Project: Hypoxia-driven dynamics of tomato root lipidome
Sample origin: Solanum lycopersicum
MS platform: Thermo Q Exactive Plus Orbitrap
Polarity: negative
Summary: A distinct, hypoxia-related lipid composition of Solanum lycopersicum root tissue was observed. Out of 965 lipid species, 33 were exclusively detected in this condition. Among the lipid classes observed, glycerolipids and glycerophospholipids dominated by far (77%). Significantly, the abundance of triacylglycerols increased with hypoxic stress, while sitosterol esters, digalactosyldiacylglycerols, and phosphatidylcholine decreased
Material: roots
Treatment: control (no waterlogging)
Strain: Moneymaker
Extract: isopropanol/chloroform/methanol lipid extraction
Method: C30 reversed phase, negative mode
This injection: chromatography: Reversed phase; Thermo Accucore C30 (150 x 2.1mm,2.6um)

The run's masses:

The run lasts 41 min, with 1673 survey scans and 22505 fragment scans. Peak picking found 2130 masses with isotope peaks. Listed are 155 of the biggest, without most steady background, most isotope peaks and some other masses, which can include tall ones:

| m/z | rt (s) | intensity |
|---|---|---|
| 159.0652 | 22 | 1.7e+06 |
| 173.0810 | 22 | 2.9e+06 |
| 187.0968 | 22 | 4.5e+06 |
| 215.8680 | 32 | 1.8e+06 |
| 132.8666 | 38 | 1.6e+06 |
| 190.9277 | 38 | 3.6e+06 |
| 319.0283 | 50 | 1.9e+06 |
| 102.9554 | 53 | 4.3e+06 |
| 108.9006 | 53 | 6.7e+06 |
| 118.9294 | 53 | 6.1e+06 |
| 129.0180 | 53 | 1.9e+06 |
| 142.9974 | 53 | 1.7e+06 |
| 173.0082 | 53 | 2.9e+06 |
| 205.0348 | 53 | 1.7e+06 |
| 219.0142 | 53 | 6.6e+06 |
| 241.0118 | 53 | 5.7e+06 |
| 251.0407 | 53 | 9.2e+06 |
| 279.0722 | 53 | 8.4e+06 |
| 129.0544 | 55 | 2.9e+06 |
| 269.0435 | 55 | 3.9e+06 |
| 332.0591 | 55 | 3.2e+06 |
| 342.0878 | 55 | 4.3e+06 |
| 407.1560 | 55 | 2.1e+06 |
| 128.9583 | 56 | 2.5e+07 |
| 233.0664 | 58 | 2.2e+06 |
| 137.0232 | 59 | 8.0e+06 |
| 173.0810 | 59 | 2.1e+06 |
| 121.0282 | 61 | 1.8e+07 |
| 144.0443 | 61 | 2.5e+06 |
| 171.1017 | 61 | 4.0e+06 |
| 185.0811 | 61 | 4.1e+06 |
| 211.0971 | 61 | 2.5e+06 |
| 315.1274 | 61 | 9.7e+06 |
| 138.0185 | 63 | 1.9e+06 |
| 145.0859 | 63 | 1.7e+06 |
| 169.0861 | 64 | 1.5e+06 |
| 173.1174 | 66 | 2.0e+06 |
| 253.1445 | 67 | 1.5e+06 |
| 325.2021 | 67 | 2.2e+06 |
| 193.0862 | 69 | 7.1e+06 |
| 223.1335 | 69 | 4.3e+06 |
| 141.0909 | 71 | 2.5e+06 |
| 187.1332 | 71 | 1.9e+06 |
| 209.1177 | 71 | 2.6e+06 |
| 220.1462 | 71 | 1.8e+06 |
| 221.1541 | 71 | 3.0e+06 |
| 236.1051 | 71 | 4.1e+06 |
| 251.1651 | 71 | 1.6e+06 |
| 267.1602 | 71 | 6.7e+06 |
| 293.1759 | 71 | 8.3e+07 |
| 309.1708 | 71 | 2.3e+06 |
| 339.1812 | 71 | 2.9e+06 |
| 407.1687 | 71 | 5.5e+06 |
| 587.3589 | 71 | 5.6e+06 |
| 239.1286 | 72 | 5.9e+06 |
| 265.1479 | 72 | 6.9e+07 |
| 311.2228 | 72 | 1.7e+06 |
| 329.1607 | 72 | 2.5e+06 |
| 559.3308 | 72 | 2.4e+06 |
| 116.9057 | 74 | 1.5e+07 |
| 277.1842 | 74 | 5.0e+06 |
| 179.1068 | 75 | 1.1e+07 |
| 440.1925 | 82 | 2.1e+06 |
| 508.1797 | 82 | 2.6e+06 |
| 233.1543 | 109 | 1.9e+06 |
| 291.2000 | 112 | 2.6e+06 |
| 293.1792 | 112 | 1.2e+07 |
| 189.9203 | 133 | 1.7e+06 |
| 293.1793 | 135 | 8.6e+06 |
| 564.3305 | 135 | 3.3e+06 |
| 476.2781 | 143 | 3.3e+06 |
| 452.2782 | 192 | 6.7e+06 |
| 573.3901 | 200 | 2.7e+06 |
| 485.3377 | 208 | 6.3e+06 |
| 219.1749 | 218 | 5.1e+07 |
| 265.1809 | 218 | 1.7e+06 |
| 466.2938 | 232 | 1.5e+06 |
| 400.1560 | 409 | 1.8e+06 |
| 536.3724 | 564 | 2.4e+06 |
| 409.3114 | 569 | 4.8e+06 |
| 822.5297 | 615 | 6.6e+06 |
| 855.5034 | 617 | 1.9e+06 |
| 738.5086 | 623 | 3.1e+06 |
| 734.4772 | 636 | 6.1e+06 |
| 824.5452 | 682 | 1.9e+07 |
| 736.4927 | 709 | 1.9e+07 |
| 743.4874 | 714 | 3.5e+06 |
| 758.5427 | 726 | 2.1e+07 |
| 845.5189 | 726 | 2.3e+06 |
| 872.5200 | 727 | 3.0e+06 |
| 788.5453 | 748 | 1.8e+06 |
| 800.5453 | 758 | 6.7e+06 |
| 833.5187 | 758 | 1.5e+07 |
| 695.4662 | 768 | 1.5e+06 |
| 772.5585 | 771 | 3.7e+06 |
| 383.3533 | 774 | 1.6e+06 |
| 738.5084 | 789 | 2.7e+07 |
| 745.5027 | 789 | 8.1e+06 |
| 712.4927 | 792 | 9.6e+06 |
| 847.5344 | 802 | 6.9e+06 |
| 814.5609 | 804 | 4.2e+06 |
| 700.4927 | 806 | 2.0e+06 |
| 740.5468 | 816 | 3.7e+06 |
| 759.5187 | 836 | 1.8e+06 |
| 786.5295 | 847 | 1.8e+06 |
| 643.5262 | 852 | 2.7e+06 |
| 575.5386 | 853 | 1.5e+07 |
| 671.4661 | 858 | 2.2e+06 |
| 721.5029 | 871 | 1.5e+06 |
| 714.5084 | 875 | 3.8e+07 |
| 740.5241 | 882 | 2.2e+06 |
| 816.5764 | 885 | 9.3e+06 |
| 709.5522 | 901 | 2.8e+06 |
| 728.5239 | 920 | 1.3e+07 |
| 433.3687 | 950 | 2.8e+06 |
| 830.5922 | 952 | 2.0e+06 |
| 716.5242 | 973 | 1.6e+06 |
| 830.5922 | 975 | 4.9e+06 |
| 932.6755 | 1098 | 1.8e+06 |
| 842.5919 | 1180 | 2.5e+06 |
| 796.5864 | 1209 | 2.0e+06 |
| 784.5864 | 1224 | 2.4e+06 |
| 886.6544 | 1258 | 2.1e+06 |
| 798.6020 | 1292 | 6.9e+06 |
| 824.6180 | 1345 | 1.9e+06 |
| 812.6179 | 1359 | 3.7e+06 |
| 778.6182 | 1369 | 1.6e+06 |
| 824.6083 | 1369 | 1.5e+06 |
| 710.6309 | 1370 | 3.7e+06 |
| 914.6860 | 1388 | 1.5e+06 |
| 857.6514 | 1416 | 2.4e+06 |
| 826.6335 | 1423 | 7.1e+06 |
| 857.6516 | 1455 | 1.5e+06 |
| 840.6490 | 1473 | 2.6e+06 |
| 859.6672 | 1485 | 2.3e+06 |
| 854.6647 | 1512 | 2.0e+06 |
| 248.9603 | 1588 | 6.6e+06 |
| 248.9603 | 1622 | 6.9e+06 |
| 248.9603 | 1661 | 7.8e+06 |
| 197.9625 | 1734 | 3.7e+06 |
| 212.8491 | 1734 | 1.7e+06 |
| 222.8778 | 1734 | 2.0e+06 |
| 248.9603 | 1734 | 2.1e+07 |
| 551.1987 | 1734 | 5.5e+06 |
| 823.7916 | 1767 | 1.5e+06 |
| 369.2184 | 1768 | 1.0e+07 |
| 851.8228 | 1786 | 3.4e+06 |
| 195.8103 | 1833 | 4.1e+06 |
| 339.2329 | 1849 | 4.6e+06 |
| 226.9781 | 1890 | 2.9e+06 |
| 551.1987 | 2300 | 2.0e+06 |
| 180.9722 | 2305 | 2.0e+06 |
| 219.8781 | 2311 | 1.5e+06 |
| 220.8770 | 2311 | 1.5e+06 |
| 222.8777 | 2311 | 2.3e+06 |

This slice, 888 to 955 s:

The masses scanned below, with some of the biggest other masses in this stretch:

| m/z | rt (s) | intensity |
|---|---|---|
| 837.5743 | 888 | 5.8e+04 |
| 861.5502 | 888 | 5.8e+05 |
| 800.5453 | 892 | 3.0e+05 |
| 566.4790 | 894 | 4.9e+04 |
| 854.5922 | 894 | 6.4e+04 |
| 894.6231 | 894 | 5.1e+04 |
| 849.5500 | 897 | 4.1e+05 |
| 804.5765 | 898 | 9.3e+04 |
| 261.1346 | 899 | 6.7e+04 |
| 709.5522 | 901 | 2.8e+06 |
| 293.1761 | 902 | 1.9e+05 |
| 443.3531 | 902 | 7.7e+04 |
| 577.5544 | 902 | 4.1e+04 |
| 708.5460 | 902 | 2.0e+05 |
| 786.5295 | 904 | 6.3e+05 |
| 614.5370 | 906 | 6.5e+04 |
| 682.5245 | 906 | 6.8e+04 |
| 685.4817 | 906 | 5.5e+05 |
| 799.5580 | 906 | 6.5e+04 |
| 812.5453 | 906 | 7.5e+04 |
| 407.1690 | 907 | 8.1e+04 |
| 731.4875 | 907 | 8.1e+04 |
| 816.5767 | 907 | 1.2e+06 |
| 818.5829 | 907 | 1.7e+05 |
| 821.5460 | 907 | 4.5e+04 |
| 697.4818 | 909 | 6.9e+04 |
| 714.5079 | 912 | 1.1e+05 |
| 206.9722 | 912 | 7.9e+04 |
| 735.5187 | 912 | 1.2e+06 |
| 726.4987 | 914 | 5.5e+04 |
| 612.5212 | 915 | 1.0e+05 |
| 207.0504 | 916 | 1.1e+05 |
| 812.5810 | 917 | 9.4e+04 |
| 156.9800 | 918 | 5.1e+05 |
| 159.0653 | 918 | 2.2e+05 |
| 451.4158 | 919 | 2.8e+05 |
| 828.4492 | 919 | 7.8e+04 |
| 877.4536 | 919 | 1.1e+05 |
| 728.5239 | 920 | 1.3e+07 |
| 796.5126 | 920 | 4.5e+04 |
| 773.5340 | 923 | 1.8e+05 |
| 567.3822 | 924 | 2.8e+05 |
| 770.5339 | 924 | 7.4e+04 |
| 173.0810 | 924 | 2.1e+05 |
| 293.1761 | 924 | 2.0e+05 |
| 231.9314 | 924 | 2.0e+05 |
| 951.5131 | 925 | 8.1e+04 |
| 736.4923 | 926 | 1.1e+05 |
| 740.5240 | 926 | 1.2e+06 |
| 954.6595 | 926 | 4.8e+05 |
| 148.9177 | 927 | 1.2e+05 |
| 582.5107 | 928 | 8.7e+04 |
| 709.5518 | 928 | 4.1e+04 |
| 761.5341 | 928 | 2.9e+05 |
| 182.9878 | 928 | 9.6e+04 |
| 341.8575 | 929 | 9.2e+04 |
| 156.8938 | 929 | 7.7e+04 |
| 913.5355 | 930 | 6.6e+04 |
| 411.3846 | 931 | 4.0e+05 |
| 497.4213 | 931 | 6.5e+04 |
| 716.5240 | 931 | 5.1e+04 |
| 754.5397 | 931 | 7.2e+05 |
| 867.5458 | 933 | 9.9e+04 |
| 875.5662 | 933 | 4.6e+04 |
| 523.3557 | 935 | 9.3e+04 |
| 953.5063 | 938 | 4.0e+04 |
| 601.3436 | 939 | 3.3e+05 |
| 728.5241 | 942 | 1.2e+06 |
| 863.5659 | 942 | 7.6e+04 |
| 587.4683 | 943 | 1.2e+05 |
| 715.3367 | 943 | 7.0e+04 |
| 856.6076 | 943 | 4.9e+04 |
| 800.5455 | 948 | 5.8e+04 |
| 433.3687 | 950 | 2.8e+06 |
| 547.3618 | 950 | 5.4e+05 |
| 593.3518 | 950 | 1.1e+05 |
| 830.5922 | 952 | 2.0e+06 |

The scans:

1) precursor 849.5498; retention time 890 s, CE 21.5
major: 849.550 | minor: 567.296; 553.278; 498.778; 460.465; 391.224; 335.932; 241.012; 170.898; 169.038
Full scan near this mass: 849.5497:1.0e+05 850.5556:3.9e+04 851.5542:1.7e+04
C44H82O13P-; most likely C44H83O13P as [M-H]-. No structure assigned. Likely class: Glycerophospholipids.
Annotated peaks: m/z 241.012 C6H10O8P- | m/z 391.224 C19H36O6P- | m/z 553.278 C25H46O11P- | m/z 567.296 C26H48O11P- | m/z 849.550 precursor

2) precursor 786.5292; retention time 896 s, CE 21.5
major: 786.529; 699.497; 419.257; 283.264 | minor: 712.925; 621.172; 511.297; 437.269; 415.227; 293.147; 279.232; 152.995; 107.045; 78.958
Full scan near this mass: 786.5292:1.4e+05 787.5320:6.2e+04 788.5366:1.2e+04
Lipid: PS 18:0_18:2 (C42H78NO10P, [M-H]-).
Annotated peaks: m/z 279.232 C18H31O2- | m/z 283.264 C18H35O2- | m/z 415.227 C28H31O3- | m/z 419.257 C21H40O6P- | m/z 437.269 C24H40NO4P-• | m/z 699.497 C39H72O8P- (C3H5NO2 lost) | m/z 786.529 precursor

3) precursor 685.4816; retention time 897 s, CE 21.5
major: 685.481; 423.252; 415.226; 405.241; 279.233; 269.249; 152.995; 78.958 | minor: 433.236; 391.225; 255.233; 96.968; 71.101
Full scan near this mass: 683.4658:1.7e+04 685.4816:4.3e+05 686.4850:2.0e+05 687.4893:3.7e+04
[M-H]- of PA 17:0_18:2, C38H71O8P (rule-based lipid annotation). Chain lengths come from the fragments; sn-positions and double-bond positions are open.
Annotated peaks: m/z 269.249 C17H33O2- | m/z 279.233 C18H31O2- | m/z 391.225 C19H36O6P- | m/z 405.241 C20H38O6P- | m/z 415.226 C21H36O6P- | m/z 423.252 C20H40O7P- | m/z 433.236 C21H38O7P- | m/z 685.481 precursor

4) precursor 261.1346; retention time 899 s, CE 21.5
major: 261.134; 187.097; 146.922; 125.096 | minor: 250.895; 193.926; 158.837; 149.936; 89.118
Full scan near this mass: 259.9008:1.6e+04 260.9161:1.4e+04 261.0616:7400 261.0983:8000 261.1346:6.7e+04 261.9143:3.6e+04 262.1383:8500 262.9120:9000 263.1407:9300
Ion formula probably C12H21O6-.

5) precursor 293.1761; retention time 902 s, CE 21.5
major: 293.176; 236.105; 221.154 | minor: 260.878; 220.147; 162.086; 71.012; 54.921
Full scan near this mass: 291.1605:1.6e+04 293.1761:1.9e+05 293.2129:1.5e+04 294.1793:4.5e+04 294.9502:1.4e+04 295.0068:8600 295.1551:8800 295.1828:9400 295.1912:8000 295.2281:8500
C17H25O4-; most likely C17H26O4 as [M-H]-. No structure assigned.
Annotated peaks: m/z 221.154 C14H21O2- (C3H4O2 lost) | m/z 236.105 C13H16O4-• | m/z 293.176 precursor
Structure candidates for C17H26O4 [M-H]-, most likely first: CC(C)(C)C1=CC(O)(CCC(=O)O)C=C(C(C)(C)C)C1=O: 0.37 | CCOC(=O)C1=CC(O)(C(C)(C)C)C(=O)C(C(C)(C)C)=C1: 0.04 | (3,5-ditert-butyl-4-hydroxyphenyl) 3-hydroxypropanoate, CC(C)(C)c1cc(OC(=O)CCO)cc(C(C)(C)C)c1O: 0.04 | other: 0.55

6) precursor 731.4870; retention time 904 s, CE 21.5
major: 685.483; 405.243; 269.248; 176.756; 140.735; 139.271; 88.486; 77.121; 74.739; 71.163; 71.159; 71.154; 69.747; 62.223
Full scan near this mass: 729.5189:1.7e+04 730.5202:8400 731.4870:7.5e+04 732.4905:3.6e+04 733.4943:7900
Appears at about the same time as scan 3, and together they fit one molecule, C38H71O8P, as [M-H]- there and [M+HCOO]- here. That would make the ion C39H72O10P-.

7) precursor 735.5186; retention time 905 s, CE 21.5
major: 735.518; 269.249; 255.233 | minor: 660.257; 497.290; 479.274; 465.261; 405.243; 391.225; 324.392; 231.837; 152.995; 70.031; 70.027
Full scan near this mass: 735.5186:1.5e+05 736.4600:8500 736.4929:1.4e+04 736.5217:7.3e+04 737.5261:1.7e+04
[M-H]- of PG 16:0_17:0, C39H77O10P (rule-based lipid annotation).
Annotated peaks: m/z 255.233 C16H31O2- | m/z 269.249 C17H33O2- | m/z 391.225 C19H36O6P- | m/z 465.261 C22H42O8P- | m/z 735.518 precursor

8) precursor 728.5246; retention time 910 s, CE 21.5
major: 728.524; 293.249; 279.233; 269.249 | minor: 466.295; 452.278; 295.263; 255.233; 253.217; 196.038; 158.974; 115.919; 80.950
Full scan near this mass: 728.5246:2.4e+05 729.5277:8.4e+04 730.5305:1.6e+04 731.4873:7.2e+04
phosphatidylethanolamine; PE 35:2; C40H76NO8P; [M-H]-. Sum composition; the individual chains are not resolved.
Annotated peaks: m/z 253.217 C16H29O2- | m/z 255.233 C16H31O2- | m/z 269.249 C17H33O2- | m/z 279.233 C18H31O2- | m/z 293.249 C19H33O2- | m/z 452.278 C21H43NO7P- | m/z 728.524 precursor

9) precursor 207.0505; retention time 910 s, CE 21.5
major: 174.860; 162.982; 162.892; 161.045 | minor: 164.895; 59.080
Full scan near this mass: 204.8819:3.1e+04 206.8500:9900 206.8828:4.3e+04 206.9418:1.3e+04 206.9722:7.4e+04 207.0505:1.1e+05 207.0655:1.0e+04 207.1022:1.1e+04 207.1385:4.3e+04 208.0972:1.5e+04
Reads as inorganic or metal-containing ion. The spectrum may be mixed.

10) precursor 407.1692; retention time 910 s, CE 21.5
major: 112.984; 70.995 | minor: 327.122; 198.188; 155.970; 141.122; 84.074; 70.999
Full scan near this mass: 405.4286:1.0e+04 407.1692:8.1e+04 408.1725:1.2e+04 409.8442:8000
Composition C19H26F3O6-; not identified further. Another ion of the same compound would help confirm this.

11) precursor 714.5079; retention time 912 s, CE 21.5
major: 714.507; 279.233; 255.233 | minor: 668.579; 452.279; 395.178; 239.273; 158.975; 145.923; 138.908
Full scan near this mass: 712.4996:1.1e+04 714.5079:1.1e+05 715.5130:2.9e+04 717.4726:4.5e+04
C39H73NO8P-; most likely C39H74NO8P as [M-H]-. No structure assigned. Likely class: Glycerophospholipids.
Annotated peaks: m/z 255.233 C16H31O2- | m/z 279.233 C18H31O2- | m/z 452.279 C21H43NO7P- | m/z 714.507 precursor

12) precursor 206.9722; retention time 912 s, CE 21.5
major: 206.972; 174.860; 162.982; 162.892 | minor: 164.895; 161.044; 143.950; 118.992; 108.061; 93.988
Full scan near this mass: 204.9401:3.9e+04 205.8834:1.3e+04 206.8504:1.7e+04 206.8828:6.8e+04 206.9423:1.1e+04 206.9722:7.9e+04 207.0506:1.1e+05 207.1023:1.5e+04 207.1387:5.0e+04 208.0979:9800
Reads as inorganic or metal-containing ion. The spectrum may be mixed.

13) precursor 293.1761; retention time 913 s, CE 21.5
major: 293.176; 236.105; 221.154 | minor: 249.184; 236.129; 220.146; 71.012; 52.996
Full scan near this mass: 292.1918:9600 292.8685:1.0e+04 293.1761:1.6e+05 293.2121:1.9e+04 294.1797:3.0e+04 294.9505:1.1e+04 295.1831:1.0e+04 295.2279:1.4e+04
Composition C17H25O4-; not identified further.
Annotated peaks: m/z 220.146 C14H20O2-• | m/z 221.154 C14H21O2- (C3H4O2 lost) | m/z 236.105 C13H16O4-• | m/z 293.176 precursor

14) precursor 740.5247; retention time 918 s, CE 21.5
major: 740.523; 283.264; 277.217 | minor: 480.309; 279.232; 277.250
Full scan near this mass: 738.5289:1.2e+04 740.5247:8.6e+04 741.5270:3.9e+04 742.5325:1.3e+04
phosphatidylethanolamine; PE 18:0_18:3; C41H76NO8P; [M-H]-.
Annotated peaks: m/z 277.217 C18H29O2- | m/z 283.264 C18H35O2- | m/z 480.309 C23H47NO7P- | m/z 740.523 precursor

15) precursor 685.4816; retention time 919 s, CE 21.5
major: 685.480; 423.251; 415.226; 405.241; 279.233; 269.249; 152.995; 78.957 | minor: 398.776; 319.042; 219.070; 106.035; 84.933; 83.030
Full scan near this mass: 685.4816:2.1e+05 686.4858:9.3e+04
phosphatidic acid; PA 17:0_18:2; C38H71O8P; [M-H]-. Double-bond positions are not determined.
Annotated peaks: m/z 152.995 C3H6O5P- | m/z 269.249 C17H33O2- | m/z 279.233 C18H31O2- | m/z 405.241 C20H38O6P- | m/z 415.226 C21H36O6P- | m/z 423.251 C20H40O7P- | m/z 685.480 precursor

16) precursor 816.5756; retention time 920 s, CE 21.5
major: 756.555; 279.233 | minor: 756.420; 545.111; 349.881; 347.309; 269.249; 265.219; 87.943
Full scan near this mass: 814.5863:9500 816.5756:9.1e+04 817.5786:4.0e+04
phosphatidylcholine; PC 17:0_18:2; C43H82NO8P; [M+HCOO]-.
Annotated peaks: m/z 269.249 C17H33O2- | m/z 279.233 C18H31O2- | m/z 756.555 C42H79NO8P- (C2H4O2 lost)

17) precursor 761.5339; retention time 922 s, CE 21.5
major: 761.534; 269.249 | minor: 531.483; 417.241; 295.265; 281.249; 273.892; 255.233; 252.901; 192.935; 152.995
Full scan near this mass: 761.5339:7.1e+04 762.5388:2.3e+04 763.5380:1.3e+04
Lipid: PG 35:1 (C41H79O10P, [M-H]-).
Annotated peaks: m/z 152.995 C3H6O5P- | m/z 255.233 C16H31O2- | m/z 269.249 C17H33O2- | m/z 281.249 C18H33O2- | m/z 295.265 C19H35O2- | m/z 417.241 C21H38O6P- | m/z 761.534 precursor

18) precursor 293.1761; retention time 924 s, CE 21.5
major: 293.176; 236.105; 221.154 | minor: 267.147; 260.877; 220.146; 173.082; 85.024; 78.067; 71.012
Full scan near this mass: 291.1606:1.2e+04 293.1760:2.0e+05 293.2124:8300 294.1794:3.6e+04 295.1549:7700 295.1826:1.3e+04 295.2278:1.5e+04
Composition C17H25O4-; not identified further.
Annotated peaks: m/z 221.154 C14H21O2- (C3H4O2 lost) | m/z 236.105 C13H16O4-• | m/z 293.176 precursor

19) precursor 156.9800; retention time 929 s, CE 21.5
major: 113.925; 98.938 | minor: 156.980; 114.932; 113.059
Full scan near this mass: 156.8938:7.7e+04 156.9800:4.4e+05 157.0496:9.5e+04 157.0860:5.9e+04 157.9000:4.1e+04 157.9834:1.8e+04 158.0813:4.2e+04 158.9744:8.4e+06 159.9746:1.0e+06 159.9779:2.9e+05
Reads as inorganic or metal-containing ion.

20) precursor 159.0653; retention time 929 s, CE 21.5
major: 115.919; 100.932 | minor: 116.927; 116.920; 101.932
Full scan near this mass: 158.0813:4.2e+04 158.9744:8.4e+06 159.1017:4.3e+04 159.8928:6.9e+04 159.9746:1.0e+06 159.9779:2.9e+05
Reads as inorganic or metal-containing ion. The spectrum may be mixed.

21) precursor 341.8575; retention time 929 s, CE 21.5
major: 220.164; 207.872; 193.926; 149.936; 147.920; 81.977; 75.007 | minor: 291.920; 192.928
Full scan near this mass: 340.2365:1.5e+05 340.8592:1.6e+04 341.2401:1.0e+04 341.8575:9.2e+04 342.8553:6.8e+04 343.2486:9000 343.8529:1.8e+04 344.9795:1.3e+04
Reads as inorganic or metal-containing ion.

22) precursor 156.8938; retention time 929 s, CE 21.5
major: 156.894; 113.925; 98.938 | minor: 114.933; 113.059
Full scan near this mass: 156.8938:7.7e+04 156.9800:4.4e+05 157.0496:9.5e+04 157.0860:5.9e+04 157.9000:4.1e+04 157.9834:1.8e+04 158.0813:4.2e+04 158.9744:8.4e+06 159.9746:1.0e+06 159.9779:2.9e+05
Reads as inorganic or metal-containing ion. The spectrum may be mixed.

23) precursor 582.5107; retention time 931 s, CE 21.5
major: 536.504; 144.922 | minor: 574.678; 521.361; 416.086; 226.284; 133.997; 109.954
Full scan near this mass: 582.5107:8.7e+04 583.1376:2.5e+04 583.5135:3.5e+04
Composition C35H68NO5-; not identified further. Much of the strong signal is not assigned to this ion.

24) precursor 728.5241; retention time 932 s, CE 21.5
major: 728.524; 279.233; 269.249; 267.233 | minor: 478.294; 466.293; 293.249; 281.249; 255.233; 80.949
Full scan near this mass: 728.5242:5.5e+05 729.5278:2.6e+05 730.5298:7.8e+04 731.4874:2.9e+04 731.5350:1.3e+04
Level 3: PE 35:2 | C40H76NO8P | [M-H]-.
Annotated peaks: m/z 267.233 C17H31O2- | m/z 269.249 C17H33O2- | m/z 279.233 C18H31O2- | m/z 281.249 C18H33O2- | m/z 293.249 C19H33O2- | m/z 466.293 C22H45NO7P- | m/z 728.524 precursor

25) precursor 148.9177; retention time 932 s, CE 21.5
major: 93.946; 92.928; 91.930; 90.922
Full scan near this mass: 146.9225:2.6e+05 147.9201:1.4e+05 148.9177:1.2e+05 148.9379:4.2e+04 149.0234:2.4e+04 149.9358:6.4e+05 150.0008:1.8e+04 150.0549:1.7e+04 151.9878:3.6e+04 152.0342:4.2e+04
Reads as inorganic or metal-containing ion.

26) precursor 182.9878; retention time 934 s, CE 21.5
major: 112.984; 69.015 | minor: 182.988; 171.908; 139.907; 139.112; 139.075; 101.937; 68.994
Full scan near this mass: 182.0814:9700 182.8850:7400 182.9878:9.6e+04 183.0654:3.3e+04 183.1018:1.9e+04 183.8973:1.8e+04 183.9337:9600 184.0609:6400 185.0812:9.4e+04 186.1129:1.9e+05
Reads as inorganic or metal-containing ion. A better scan would help confirm this.

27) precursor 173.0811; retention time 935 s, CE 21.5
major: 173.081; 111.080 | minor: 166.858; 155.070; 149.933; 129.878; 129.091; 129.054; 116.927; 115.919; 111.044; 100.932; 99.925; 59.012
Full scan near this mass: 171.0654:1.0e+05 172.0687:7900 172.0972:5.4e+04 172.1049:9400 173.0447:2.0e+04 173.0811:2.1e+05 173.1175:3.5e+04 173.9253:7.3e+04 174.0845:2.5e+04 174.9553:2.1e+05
Reads as inorganic or metal-containing ion. A better scan would help confirm this.

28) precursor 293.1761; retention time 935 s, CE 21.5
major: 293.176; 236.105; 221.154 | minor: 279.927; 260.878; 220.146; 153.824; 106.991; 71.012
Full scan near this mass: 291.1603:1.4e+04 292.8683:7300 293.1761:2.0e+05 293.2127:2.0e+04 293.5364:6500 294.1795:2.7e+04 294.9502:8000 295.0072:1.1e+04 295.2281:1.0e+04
C17H25O4-; most likely C17H26O4 as [M-H]-. No structure assigned.
Annotated peaks: m/z 221.154 C14H21O2- (C3H4O2 lost) | m/z 236.105 C13H16O4-• | m/z 293.176 precursor
Structure candidates for C17H26O4 [M-H]-, most likely first: CC(C)(C)C1=CC(O)(CCC(=O)O)C=C(C(C)(C)C)C1=O: 0.37 | CCOC(=O)C1=CC(O)(C(C)(C)C)C(=O)C(C(C)(C)C)=C1: 0.04 | (3,5-ditert-butyl-4-hydroxyphenyl) 3-hydroxypropanoate, CC(C)(C)c1cc(OC(=O)CCO)cc(C(C)(C)C)c1O: 0.04 | other: 0.55

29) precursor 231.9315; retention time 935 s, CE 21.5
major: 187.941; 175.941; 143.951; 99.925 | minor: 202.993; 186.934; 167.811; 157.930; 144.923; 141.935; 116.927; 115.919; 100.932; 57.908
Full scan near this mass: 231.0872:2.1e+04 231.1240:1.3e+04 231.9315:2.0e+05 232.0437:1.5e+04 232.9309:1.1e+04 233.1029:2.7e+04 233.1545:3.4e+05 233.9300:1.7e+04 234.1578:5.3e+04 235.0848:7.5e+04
Reads as inorganic or metal-containing ion.

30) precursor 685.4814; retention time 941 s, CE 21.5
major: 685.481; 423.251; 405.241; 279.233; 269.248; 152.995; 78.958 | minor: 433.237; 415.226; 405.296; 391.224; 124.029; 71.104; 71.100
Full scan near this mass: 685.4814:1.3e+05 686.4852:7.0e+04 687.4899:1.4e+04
phosphatidic acid; PA 17:0_18:2; C38H71O8P; [M-H]-.
Annotated peaks: m/z 269.248 C17H33O2- | m/z 279.233 C18H31O2- | m/z 405.241 C20H38O6P- | m/z 415.226 C21H36O6P- | m/z 423.251 C20H40O7P- | m/z 433.237 C21H38O7P- | m/z 685.481 precursor

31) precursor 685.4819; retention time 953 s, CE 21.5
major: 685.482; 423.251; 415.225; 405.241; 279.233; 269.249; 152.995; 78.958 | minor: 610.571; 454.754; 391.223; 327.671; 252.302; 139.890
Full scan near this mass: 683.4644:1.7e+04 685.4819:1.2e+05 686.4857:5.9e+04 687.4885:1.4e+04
Level 3: PA 17:0_18:2 | C38H71O8P | [M-H]-. Double-bond positions are not determined.
Annotated peaks: m/z 269.249 C17H33O2- | m/z 279.233 C18H31O2- | m/z 405.241 C20H38O6P- | m/z 415.225 C21H36O6P- | m/z 423.251 C20H40O7P- | m/z 685.482 precursor

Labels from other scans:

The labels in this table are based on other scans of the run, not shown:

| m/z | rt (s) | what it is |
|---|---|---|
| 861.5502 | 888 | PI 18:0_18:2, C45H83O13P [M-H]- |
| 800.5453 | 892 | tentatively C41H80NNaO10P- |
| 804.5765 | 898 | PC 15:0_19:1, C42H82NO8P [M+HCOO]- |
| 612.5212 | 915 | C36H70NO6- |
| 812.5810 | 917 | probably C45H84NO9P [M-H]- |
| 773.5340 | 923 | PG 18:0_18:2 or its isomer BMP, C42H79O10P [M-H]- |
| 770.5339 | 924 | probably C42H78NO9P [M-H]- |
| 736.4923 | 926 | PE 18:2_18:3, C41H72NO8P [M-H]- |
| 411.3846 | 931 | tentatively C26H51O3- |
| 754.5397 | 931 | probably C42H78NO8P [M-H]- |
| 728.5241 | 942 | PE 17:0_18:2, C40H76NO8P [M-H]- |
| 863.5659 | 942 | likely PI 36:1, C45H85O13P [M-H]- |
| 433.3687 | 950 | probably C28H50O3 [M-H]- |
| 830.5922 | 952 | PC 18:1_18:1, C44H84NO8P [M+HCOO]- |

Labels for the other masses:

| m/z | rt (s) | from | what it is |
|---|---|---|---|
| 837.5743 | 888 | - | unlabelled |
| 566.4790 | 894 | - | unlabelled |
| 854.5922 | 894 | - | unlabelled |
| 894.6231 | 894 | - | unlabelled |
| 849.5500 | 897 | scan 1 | probably C44H83O13P [M-H]- |
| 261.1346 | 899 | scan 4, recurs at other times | tentatively C12H21O6- (perhaps background, or a peak's tail) |
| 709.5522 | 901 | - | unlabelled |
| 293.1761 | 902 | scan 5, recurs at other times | probably C17H26O4 [M-H]- (perhaps background, or a peak's tail) |
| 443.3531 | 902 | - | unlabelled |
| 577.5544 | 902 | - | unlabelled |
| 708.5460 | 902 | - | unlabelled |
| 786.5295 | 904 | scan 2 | PS 18:0_18:2, C42H78NO10P [M-H]- |
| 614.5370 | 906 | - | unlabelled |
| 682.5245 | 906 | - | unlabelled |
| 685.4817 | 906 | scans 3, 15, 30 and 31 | PA 17:0_18:2, C38H71O8P [M-H]- |
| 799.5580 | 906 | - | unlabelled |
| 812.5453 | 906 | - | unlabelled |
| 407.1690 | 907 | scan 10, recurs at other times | probably C19H26F3O6- (perhaps background, or a peak's tail) |
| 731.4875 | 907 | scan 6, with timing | probably [M+HCOO]- of the molecule that gives 685.4817 (PA 17:0_18:2) |
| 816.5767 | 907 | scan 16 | PC 17:0_18:2, C43H82NO8P [M+HCOO]- |
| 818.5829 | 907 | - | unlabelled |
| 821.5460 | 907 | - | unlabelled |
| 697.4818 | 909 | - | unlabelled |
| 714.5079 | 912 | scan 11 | probably C39H74NO8P [M-H]- |
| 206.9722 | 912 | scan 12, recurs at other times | probably an inorganic or metal-containing ion (perhaps background, or a peak's tail) |
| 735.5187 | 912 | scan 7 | PG 16:0_17:0 or its isomer BMP, C39H77O10P [M-H]- |
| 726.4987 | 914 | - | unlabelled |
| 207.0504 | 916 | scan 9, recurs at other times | probably an inorganic or metal-containing ion (perhaps background, or a peak's tail) |
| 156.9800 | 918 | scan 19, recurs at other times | probably an inorganic or metal-containing ion (perhaps background, or a peak's tail) |
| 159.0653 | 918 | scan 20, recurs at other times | probably an inorganic or metal-containing ion (perhaps background, or a peak's tail) |
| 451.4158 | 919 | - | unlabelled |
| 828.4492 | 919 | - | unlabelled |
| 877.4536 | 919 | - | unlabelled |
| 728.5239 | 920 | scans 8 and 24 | PE 35:2, C40H76NO8P [M-H]- |
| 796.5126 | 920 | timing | probably [M-H+HCOONa]- of the molecule that gives 728.5239 (PE 35:2) |
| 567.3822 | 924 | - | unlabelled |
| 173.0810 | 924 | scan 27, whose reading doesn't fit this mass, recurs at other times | unlabelled (perhaps background, or a peak's tail) |
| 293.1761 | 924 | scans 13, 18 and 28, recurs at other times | probably C17H26O4 [M-H]- (perhaps background, or a peak's tail) |
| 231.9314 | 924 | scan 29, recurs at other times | probably an inorganic or metal-containing ion (perhaps background, or a peak's tail) |
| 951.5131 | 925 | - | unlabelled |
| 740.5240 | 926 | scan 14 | PE 18:0_18:3, C41H76NO8P [M-H]- |
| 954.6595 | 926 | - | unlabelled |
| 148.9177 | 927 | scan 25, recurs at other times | probably an inorganic or metal-containing ion (perhaps background, or a peak's tail) |
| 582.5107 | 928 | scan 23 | probably C35H68NO5- (the spectrum may be mixed) |
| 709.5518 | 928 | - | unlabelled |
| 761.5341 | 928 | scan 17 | PG 35:1 or its isomer BMP, C41H79O10P [M-H]- |
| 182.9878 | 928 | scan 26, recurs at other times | probably an inorganic or metal-containing ion (perhaps background, or a peak's tail) |
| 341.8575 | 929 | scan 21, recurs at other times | probably an inorganic or metal-containing ion (perhaps background, or a peak's tail) |
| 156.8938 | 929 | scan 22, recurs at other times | probably an inorganic or metal-containing ion (perhaps background, or a peak's tail) |
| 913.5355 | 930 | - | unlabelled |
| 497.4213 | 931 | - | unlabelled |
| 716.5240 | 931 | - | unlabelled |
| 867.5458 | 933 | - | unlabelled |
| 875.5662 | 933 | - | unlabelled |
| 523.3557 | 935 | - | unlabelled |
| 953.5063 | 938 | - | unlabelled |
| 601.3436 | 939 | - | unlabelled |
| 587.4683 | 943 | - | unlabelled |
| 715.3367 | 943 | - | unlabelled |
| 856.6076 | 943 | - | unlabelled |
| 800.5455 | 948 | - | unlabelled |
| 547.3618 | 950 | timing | probably [M+CF3COO]- of the molecule that gives 433.3687 (C28H50O3) |
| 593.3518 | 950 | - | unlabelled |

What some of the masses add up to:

- At 906 s, 2 masses probably come from one molecule, PA 17:0_18:2 (C38H71O8P): 685.4817 [M-H]- and 731.4875 [M+HCOO]-.
- At 920 s, 2 masses probably come from one molecule, PE 35:2 (C40H76NO8P): 728.5239 [M-H]- and 796.5126 [M-H+HCOONa]-.
- At 950 s, 2 masses probably come from one molecule, C28H50O3: 433.3687 [M-H]- and 547.3618 [M+CF3COO]-.